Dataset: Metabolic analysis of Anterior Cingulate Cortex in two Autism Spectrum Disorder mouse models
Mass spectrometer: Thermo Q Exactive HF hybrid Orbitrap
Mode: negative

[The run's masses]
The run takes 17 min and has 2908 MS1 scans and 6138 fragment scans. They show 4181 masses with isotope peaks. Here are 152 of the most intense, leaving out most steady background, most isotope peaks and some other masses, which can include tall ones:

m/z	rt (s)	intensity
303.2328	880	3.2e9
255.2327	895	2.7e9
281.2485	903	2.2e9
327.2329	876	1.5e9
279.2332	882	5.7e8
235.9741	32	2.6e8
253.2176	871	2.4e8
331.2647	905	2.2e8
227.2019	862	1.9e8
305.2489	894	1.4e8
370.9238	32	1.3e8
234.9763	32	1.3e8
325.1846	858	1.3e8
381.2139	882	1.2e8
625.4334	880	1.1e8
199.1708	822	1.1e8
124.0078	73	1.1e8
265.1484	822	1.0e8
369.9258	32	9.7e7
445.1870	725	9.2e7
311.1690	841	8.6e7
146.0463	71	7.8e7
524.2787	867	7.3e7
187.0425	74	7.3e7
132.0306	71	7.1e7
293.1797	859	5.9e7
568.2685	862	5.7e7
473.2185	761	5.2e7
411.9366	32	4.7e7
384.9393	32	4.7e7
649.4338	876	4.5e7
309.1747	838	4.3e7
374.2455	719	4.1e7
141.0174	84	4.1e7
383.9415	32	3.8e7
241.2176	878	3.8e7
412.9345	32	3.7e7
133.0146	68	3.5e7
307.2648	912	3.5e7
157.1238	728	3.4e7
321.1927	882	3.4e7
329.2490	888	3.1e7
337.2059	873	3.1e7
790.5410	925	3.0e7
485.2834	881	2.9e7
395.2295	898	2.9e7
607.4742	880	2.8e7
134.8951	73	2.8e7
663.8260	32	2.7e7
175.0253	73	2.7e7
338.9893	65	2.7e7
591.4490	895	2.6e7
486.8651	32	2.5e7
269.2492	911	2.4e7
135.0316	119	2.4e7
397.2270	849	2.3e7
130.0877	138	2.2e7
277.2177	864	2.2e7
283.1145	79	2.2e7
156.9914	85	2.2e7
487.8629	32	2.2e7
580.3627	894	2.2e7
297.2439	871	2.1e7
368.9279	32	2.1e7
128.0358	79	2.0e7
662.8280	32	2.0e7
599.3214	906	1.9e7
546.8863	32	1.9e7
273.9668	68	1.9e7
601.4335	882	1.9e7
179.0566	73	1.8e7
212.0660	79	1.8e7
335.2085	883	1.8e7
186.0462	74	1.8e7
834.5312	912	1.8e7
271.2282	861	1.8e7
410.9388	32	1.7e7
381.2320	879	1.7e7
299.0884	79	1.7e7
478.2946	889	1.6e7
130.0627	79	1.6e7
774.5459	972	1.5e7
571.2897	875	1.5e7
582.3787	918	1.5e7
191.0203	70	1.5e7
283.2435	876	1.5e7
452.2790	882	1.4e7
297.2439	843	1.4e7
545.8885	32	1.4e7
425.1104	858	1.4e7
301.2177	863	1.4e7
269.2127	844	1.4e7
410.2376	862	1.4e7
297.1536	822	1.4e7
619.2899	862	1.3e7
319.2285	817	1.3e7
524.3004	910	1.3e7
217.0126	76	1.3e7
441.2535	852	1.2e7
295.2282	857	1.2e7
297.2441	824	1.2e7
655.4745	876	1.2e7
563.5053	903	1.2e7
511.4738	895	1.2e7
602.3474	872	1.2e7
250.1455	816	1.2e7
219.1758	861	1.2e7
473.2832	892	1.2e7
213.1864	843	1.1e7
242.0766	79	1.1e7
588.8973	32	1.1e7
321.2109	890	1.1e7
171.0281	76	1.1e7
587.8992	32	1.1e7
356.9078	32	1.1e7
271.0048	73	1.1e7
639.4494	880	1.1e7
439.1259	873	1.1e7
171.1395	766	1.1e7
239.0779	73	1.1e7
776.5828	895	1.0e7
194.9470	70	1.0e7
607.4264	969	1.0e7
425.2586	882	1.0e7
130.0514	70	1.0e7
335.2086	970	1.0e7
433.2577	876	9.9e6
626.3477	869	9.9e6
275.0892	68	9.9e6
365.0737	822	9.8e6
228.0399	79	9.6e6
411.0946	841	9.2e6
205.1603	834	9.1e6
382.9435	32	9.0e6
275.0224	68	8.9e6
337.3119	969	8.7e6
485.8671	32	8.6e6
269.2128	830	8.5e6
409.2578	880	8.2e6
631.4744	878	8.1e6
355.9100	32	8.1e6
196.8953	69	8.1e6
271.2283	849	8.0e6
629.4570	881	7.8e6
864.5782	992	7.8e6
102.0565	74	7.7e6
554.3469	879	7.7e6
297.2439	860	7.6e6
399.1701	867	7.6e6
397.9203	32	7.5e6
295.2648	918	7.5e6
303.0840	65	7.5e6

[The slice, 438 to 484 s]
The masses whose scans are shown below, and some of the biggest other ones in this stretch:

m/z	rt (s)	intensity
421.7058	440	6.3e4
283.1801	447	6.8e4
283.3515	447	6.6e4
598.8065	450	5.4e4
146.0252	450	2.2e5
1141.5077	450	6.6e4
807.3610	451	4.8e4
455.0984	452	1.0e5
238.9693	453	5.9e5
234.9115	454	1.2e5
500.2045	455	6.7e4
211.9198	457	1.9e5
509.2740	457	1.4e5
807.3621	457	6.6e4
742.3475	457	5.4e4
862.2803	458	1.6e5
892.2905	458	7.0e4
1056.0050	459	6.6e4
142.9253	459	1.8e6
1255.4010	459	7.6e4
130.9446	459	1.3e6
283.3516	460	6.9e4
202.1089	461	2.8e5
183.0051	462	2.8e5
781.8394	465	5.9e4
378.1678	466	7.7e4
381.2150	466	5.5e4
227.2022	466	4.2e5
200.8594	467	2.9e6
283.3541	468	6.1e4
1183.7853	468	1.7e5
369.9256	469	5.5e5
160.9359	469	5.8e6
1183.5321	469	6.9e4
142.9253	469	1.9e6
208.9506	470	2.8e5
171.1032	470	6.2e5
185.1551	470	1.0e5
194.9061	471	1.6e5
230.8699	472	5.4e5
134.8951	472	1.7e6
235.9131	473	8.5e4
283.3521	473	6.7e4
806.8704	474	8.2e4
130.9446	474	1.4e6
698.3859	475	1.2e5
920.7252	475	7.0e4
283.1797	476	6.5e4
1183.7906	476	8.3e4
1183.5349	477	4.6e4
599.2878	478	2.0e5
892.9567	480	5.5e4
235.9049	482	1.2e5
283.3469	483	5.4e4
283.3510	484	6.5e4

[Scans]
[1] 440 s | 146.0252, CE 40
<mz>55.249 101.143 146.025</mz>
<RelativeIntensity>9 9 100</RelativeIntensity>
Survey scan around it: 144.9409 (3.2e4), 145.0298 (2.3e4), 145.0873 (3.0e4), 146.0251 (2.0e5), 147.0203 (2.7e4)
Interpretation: Tentative composition C8H4NO2-. A better scan would help confirm this.

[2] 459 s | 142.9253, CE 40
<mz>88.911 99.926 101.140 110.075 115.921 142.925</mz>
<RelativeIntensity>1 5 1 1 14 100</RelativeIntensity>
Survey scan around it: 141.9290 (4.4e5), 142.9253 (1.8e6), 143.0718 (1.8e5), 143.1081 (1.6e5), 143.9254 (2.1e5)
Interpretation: Likely formula C3HBrN2 ([M-H]-, ion C3BrN2-).

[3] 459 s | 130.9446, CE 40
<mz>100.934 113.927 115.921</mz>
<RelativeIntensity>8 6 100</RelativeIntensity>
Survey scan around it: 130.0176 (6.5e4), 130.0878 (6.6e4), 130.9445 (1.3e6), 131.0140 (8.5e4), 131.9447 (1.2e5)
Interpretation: Likely inorganic or metal-containing ion. Confidence 0.80.

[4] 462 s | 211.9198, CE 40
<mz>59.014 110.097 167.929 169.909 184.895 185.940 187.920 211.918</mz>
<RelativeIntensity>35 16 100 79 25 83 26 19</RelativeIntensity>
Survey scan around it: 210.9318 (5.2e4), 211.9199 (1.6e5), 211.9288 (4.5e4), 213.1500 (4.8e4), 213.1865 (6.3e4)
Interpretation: Likely inorganic or metal-containing ion. Confidence 0.80.

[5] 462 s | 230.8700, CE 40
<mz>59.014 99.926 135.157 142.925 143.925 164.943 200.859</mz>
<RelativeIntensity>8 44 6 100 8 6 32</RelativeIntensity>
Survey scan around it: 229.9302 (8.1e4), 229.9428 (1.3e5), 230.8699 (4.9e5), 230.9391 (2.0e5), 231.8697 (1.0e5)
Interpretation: Likely inorganic or metal-containing ion. Confidence 0.80.

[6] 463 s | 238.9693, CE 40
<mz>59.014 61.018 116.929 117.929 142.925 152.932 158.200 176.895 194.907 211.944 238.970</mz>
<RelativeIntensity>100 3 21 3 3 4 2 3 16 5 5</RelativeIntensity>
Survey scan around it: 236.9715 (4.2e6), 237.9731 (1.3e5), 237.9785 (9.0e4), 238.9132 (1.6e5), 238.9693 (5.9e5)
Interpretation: Candidate ion formulas, none certain: C6H7O6S2- 0.34.

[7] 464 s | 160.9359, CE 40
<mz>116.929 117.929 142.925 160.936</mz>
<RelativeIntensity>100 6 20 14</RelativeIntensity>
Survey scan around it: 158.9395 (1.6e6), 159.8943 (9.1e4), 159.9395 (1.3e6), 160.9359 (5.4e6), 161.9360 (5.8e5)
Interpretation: Likely inorganic or metal-containing ion. Confidence 0.80.

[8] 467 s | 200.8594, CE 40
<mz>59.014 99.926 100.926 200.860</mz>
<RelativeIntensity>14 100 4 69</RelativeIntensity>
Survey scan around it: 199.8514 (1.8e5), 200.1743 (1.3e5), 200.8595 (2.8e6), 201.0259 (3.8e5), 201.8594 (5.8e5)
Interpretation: Likely inorganic or metal-containing ion. A better scan would help confirm this. Confidence 0.78.

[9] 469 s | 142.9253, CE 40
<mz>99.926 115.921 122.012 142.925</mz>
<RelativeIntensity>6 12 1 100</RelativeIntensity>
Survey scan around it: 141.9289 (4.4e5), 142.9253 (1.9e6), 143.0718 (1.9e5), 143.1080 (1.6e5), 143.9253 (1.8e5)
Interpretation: Tentative composition C3BrN2-. A better scan would help confirm this.

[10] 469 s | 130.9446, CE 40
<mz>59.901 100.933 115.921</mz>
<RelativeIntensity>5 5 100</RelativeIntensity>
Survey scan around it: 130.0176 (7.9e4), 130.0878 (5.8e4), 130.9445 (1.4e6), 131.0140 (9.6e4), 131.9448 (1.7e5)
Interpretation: Likely inorganic or metal-containing ion. A better scan would help confirm this. Confidence 0.78.

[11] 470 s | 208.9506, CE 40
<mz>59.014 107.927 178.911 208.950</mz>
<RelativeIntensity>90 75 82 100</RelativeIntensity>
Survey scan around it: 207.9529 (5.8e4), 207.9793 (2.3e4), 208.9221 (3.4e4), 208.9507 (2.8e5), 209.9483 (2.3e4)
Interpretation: Likely inorganic or metal-containing ion. A better scan would help confirm this. Confidence 0.78.

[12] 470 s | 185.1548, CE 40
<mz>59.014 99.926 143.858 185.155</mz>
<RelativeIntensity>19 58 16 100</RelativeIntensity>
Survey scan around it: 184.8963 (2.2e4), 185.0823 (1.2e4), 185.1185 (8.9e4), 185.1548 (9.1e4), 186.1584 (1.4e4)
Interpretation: Tentative composition C11H21O2-. The spectrum may be mixed.

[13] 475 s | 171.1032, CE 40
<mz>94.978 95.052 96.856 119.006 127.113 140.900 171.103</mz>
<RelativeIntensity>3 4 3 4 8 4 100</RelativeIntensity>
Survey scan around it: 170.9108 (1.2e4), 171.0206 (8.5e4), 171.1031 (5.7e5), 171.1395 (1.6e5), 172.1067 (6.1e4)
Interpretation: Tentative composition C9H15O3-.

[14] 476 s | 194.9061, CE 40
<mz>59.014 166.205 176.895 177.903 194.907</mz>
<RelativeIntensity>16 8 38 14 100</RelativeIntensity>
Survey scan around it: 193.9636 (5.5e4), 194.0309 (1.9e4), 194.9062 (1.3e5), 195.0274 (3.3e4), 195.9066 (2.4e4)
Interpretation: Likely inorganic or metal-containing ion. A better scan would help confirm this. Confidence 0.78.

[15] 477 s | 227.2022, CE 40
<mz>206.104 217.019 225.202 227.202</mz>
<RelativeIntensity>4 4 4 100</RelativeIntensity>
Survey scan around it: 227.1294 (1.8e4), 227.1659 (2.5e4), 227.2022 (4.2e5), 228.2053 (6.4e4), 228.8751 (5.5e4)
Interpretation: Composition C14H27O2-; not identified further.

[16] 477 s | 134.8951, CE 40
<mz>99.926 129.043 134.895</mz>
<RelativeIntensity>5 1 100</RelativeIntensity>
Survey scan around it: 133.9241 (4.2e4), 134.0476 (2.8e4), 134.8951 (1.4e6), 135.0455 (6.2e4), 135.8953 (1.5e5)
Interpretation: Likely inorganic or metal-containing ion. A better scan would help confirm this. Confidence 0.78.

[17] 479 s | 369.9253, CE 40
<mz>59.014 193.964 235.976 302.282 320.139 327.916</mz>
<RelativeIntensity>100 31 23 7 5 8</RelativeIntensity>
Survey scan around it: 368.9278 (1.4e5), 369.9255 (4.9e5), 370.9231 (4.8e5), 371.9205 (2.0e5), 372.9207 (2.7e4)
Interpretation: Likely inorganic or metal-containing ion. Confidence 0.80.

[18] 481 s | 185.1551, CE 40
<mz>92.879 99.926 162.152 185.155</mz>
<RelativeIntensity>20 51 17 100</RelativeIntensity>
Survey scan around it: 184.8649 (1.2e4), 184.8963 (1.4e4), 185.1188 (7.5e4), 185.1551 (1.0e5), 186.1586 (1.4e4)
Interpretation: Composition C11H21O2-; not identified further. The spectrum may be mixed.

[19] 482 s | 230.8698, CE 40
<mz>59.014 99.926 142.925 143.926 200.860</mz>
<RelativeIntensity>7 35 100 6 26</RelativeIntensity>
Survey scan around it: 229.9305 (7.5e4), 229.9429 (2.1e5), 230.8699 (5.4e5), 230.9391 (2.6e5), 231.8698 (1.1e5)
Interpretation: Likely inorganic or metal-containing ion. Confidence 0.80.

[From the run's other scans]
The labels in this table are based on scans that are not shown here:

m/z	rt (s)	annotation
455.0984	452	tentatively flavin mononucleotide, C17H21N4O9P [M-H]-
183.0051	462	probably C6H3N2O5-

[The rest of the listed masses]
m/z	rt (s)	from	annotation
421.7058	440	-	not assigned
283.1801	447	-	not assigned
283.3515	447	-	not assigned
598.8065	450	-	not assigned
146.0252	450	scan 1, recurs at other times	tentatively C8H4NO2- (perhaps background, or a peak's tail)
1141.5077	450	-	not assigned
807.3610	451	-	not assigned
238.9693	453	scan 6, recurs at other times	not assigned (perhaps background, or a peak's tail)
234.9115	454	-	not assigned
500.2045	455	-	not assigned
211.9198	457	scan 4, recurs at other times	probably an inorganic or metal-containing ion (perhaps background, or a peak's tail)
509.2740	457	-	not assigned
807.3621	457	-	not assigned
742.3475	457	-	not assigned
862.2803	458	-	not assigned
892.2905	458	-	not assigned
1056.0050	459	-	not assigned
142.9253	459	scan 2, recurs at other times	probably C3HBrN2 [M-H]- (perhaps background, or a peak's tail)
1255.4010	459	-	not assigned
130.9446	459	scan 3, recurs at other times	probably an inorganic or metal-containing ion (perhaps background, or a peak's tail)
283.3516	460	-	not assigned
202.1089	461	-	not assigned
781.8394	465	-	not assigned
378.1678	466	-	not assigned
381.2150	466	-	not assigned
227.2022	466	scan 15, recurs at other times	probably C14H27O2- (perhaps background, or a peak's tail)
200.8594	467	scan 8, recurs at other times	probably an inorganic or metal-containing ion (perhaps background, or a peak's tail)
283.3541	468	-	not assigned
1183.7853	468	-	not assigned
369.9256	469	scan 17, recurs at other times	probably an inorganic or metal-containing ion (perhaps background, or a peak's tail)
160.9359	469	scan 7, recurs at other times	probably an inorganic or metal-containing ion (perhaps background, or a peak's tail)
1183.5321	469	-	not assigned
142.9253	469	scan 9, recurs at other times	tentatively C3BrN2- (perhaps background, or a peak's tail)
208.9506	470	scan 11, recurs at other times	probably an inorganic or metal-containing ion (perhaps background, or a peak's tail)
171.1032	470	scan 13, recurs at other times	tentatively C9H15O3- (perhaps background, or a peak's tail)
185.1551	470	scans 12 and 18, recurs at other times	tentatively C11H21O2- (the spectrum may be mixed) (perhaps background, or a peak's tail)
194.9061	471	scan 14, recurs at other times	probably an inorganic or metal-containing ion (perhaps background, or a peak's tail)
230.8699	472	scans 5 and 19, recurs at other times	probably an inorganic or metal-containing ion (perhaps background, or a peak's tail)
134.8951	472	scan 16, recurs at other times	probably an inorganic or metal-containing ion (perhaps background, or a peak's tail)
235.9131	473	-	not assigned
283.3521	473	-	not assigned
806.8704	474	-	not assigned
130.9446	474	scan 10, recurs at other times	probably an inorganic or metal-containing ion (perhaps background, or a peak's tail)
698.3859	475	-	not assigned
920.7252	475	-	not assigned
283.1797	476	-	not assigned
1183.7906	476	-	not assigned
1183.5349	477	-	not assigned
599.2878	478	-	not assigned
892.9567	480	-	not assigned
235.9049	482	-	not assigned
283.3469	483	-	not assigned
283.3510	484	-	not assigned